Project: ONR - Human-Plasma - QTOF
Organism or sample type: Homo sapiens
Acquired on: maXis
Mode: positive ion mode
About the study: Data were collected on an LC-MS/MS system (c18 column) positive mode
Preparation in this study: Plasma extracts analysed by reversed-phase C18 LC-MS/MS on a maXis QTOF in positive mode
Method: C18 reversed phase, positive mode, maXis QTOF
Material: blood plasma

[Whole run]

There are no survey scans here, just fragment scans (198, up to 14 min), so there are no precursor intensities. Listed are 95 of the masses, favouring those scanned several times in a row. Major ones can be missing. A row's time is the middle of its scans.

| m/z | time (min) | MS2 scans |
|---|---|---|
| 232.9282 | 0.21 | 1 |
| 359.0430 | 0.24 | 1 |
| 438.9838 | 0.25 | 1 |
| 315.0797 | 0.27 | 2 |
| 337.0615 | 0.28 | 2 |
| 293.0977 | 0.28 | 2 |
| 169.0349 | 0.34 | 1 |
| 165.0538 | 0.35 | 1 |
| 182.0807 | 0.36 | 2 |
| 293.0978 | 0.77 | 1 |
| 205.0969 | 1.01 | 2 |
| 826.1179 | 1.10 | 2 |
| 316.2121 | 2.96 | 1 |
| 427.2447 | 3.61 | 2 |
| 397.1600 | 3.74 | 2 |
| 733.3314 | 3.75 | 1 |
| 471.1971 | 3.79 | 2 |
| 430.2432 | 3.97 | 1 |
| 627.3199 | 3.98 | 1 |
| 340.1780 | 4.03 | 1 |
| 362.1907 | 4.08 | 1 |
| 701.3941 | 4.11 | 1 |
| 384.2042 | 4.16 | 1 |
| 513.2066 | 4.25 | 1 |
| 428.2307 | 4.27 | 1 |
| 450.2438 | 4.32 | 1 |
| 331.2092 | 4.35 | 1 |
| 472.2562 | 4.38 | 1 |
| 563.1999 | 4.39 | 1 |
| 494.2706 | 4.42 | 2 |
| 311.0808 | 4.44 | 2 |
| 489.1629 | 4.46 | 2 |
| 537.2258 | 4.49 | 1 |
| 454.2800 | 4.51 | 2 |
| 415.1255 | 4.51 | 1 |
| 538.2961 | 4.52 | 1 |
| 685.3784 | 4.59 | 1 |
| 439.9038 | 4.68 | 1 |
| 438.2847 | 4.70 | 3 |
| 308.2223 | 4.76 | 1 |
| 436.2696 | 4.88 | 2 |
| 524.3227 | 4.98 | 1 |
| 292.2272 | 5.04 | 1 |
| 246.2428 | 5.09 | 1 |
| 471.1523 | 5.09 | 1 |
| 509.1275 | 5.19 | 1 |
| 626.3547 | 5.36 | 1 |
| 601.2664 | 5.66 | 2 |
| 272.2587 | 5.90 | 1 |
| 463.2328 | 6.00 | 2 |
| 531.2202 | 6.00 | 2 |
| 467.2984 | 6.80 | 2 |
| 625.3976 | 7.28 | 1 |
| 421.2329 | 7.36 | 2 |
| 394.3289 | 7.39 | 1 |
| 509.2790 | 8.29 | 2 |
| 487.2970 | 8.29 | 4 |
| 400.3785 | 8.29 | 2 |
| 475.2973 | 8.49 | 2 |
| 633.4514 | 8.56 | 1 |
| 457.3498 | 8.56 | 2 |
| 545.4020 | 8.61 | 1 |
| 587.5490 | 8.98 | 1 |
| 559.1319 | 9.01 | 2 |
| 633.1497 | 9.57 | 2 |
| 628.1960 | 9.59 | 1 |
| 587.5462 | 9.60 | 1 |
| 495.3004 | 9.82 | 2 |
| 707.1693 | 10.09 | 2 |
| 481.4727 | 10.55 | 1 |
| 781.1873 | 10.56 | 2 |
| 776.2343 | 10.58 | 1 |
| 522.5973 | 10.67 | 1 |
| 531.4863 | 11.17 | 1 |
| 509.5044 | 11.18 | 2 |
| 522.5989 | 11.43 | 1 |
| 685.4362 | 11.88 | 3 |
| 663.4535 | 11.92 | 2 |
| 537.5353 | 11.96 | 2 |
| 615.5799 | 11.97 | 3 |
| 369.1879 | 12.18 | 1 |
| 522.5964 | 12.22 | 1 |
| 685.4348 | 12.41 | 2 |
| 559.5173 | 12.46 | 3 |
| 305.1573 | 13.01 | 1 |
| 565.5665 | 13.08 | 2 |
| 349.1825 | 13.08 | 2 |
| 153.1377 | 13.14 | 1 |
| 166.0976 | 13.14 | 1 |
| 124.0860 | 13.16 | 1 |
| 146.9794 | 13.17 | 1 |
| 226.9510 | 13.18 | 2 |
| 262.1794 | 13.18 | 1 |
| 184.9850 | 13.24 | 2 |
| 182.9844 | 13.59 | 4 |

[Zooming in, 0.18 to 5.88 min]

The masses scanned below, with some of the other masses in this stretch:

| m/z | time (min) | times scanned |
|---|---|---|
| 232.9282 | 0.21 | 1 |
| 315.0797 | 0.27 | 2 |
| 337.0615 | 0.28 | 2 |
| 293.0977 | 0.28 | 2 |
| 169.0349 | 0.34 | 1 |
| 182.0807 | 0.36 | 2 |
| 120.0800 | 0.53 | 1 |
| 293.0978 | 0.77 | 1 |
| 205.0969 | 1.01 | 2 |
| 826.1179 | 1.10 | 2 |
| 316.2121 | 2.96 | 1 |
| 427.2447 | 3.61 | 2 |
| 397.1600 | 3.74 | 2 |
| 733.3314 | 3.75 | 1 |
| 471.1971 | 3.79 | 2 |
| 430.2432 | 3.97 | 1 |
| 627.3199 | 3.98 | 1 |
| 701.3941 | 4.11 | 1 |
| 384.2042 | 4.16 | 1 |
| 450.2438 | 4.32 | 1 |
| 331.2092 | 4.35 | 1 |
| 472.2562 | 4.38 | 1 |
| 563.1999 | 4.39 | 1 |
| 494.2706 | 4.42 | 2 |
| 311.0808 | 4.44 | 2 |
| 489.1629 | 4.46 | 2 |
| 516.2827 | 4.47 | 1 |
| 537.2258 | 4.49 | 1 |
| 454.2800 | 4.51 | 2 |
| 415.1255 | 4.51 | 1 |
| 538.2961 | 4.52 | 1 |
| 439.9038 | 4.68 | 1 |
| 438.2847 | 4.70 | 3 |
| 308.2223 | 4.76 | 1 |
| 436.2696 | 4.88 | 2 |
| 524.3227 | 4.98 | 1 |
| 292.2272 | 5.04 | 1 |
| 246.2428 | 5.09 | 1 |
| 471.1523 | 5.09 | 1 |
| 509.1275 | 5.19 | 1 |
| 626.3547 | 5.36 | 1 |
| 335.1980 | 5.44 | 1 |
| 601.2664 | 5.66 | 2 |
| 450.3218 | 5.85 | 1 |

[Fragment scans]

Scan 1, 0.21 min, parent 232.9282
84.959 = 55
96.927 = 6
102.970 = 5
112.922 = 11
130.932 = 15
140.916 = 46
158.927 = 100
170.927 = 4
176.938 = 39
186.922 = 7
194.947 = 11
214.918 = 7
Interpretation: Likely inorganic or metal-containing ion.

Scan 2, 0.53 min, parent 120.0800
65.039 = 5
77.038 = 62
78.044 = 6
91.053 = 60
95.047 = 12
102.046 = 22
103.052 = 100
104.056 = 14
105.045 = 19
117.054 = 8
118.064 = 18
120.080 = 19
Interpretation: Ion formula C8H10N+; adduct and structure open.

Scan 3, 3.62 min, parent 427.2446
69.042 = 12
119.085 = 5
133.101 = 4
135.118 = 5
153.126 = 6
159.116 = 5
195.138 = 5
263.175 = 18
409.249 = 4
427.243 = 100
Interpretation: Low-mass fragments fit 159.116 C12H15+, 119.085 C9H11+.

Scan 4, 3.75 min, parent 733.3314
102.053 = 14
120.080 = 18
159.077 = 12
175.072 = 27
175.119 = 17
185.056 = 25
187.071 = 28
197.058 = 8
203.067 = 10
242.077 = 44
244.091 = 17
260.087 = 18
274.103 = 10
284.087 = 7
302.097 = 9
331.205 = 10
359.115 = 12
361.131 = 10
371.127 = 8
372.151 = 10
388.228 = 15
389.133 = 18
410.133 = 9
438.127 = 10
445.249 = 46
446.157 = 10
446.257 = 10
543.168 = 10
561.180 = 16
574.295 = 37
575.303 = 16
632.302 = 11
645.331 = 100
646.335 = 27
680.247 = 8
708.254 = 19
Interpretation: Low-mass fragments fit 120.080 C8H10N+, 102.053 C4H8NO2+. Often a marker: 120.080 (phenylalanine immonium); isomers are possible.

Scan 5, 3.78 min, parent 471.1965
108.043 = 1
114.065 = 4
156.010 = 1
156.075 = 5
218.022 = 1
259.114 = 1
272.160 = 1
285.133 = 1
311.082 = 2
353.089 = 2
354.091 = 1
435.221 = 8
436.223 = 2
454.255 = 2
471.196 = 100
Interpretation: Low-mass fragments fit 156.075 C6H10N3O2+, 114.065 C4H8N3O+.

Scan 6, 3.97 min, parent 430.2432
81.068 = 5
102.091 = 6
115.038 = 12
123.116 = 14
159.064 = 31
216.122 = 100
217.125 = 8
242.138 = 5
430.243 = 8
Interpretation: Likely COC(=O)CCC(=O)OCCN1C(C)(C)CC(OC(=O)CCC(=O)OC)CC1(C)C (C21H35NO8, [M+H]+). Likely class: Carboxylic acids and derivatives.
Peaks:
  102.091 C5H12NO+
  115.038 C5H7O3+ (*C(=O)CCC(=O)OC)
  123.116 C9H15+
  159.064 C7H11O4+ (*CCOC(=O)CCC(=O)OC)
  216.122 C10H18NO4+
  242.138 C12H20NO4+ (loss of C9H16O4)
  430.243 C21H36NO8+ precursor
Candidates for C21H35NO8 [M+H]+, with the chance of each:
  COC(=O)CCC(=O)OCCN1C(C)(C)CC(OC(=O)CCC(=O)OC)CC1(C)C: 0.78
  other: 0.22

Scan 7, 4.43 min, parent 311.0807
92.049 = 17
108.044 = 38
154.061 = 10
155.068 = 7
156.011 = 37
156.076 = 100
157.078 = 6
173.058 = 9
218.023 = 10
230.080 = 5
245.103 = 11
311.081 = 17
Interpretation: Likely Sulfadimethoxine, COc1cc(NS(=O)(=O)c2ccc(N)cc2)nc(OC)n1 (C12H14N4O4S, [M+H]+). Likely class: Benzene and substituted derivatives.
Peaks:
  92.049 C6H6N+ (*c1ccc(N)cc1)
  108.044 C6H6NO+
  154.061 C6H8N3O2+ (*Nc1cc(OC)nc(OC)n1)
  156.011 C6H6NO2S+ (*S(=O)(=O)c1ccc(N)cc1)
  156.076 C6H10N3O2+ (*Nc1cc(OC)nc(OC)n1)
  218.023 C6H8N3O4S+ (*S(=O)(=O)Nc1cc(OC)nc(OC)n1)
  245.103 C12H13N4O2+ (loss of H2O2S)
  311.081 C12H15N4O4S+ precursor
Candidates for C12H14N4O4S [M+H]+, with the chance of each:
  Sulfadimethoxine, COc1cc(NS(=O)(=O)c2ccc(N)cc2)nc(OC)n1: 0.79
  sulphamoprine, COc1cc(OC)nc(NS(=O)(=O)c2ccc(N)cc2)n1: 0.09
  Sulfadoxine, COc1ncnc(NS(=O)(=O)c2ccc(N)cc2)c1OC: 0.05
  other: 0.07

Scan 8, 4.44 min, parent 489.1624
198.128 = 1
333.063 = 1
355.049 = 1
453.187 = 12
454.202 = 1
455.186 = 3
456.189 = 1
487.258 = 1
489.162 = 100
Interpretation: Ion formula probably C24H31ClNaO7+. This scan alone may not settle the call.
Peaks:
  453.187 C24H30NaO7+ (loss of HCl)
  489.162 C24H31ClNaO7+ precursor

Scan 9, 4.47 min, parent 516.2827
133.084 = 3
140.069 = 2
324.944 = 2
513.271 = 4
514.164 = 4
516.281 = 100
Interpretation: Ion formula probably C22H46NO10S+. This scan alone may not settle the call.

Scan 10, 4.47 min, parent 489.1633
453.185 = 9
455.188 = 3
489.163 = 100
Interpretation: Ion formula probably C24H31ClNaO7+. This scan alone may not settle the call.
Peaks:
  453.185 C24H30NaO7+ (loss of HCl)
  489.163 C24H31ClNaO7+ precursor

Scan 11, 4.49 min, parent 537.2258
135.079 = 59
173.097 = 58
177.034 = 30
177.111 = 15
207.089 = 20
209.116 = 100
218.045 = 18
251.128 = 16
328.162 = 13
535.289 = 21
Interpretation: Likely formula C26H36N2O8S ([M+H]+, ion C26H37N2O8S+).
Peaks:
  135.079 C9H11O+
  177.111 C8H17O4+
  207.089 C11H13NO3+•
  209.116 C12H17O3+
  218.045 C8H12NO4S+
  251.128 C11H23O4S+
Candidates for C26H36N2O8S [M+H]+, with the chance of each:
  CC(C)(c1ccc(OCC(O)CO)cc1)c1ccc(OCC(O)CSCC(N)C(=O)NCC(=O)O)cc1 (in silico): 0.16
  other: 0.84

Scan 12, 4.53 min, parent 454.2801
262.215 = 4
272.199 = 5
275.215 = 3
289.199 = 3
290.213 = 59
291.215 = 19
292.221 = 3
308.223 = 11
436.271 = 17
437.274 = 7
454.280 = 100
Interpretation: Ion formula C24H40NO7+; adduct and structure open. This scan alone may not settle the call.

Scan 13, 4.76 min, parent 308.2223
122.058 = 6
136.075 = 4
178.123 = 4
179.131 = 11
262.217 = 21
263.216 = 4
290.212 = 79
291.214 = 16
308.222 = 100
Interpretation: Ion formula C18H30NO3+; adduct and structure open. This scan alone may not settle the call.

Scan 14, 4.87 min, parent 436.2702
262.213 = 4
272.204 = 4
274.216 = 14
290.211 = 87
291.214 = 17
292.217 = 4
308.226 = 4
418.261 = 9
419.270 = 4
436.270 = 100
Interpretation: Neutral losses: C6H10O4 to 290.211, C6H10O5 to 274.216. Ranked ion formulas (unconfirmed): C24H38NO6+ 0.85; C21H42NO6S+ 0.09. Under C24H38NO6+: assigned product ions: 290.211 C18H28NO2+, 274.216 C18H28NO+.

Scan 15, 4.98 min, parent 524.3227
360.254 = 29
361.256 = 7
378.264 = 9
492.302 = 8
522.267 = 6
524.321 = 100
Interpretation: Ion formula C28H46NO8+; adduct and structure open. This scan alone may not settle the call.

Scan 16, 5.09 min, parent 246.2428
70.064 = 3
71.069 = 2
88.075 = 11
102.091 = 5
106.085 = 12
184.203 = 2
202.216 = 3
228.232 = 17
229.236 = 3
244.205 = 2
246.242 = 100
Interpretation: Ion formula C14H32NO2+; adduct and structure open. This scan alone may not settle the call.
Peaks:
  202.216 C12H28NO+ (loss of C2H4O)
  246.242 C14H32NO2+ precursor

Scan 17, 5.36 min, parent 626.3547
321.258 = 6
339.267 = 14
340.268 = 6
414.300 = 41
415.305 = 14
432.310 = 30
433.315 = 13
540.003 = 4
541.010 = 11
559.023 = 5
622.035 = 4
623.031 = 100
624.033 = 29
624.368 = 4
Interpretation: Likely formula C32H51NO11 ([M+H]+, ion C32H52NO11+). Some main peaks are unassigned, so the spectrum may be mixed.

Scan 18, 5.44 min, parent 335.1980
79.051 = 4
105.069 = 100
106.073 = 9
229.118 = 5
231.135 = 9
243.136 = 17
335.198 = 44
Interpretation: Likely formula C19H22N6 ([M+H]+, ion C19H23N6+). This scan alone may not settle the call.
Peaks:
  105.069 C8H9+
  229.118 C11H13N6+ (loss of C8H10)
  335.198 C19H23N6+ precursor

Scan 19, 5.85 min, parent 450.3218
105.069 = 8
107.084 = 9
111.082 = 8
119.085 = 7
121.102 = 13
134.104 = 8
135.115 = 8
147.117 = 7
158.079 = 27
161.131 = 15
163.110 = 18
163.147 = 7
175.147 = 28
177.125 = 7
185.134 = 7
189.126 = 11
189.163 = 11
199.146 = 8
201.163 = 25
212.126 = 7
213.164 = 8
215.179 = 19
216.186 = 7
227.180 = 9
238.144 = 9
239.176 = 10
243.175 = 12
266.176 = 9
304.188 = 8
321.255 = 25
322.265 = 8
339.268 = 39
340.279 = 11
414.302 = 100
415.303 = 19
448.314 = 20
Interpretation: Ion formula C26H44NO5+; adduct and structure open.

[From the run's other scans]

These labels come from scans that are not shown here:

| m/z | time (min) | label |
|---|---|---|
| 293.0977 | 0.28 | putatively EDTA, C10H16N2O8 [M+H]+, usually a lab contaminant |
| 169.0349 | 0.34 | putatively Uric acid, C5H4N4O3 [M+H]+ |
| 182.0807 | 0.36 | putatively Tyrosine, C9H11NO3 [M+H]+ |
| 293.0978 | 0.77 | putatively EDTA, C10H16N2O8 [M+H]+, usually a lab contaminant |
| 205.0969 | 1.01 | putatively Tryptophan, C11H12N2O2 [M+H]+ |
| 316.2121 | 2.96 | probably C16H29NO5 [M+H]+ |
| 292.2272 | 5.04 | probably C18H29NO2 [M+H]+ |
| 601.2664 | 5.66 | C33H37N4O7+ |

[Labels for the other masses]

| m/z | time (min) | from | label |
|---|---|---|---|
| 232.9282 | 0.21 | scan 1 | probably an inorganic or metal-containing ion |
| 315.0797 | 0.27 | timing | probably [M+Na]+ of the molecule that gives 293.0977 (putatively EDTA), usually a lab contaminant |
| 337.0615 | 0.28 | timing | probably [M+2Na-H]+ of the molecule that gives 293.0977 (putatively EDTA), usually a lab contaminant |
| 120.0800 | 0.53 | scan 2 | probably C8H10N+ |
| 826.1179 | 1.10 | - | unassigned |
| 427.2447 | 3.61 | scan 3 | unassigned |
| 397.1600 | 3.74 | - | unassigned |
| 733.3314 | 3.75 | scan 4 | unassigned |
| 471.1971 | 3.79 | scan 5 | unassigned |
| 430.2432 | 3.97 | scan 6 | likely COC(=O)CCC(=O)OCCN1C(C)(C)CC(OC(=O)CCC(=O)OC)CC1(C)C, C21H35NO8 [M+H]+, usually a lab contaminant |
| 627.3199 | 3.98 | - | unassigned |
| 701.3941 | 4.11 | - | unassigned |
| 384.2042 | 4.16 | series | probably a PEG-type polymer or detergent, in a series with steps of C2H4O |
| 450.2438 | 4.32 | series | probably a PEG-type polymer or detergent, in a series with steps of C2H4O |
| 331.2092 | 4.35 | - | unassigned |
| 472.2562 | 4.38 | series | probably a PEG-type polymer or detergent, in a series with steps of C2H4O |
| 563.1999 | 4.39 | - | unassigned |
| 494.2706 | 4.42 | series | probably a PEG-type polymer or detergent, in a series with steps of C2H4O |
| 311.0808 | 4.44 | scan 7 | likely Sulfadimethoxine, C12H14N4O4S [M+H]+, often an added standard |
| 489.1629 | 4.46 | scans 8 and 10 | tentatively C24H31ClNaO7+ |
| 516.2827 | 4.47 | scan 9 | tentatively C22H46NO10S+, in a PEG-type series, so probably a contaminant |
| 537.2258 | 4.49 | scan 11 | probably C26H36N2O8S [M+H]+ |
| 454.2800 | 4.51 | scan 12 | probably C24H40NO7+ |
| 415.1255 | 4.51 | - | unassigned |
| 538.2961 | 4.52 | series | probably a PEG-type polymer or detergent, in a series with steps of C2H4O |
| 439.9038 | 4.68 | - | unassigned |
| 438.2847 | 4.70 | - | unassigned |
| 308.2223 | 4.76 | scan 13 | probably C18H30NO3+ |
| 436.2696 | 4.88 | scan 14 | unassigned |
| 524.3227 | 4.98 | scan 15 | probably C28H46NO8+ |
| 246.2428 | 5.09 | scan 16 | probably C14H32NO2+ |
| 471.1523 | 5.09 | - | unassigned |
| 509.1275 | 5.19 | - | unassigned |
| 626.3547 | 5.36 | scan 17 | probably C32H51NO11 [M+H]+ (the spectrum may be mixed) |
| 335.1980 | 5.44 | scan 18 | probably C19H22N6 [M+H]+ |
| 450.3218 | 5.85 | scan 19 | probably C26H44NO5+ |

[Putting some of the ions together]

- At 0.28 min, 3 masses probably come from one molecule, putatively EDTA (C10H16N2O8), usually a lab contaminant: 293.0977 [M+H]+, 315.0797 [M+Na]+ and 337.0615 [M+2Na-H]+.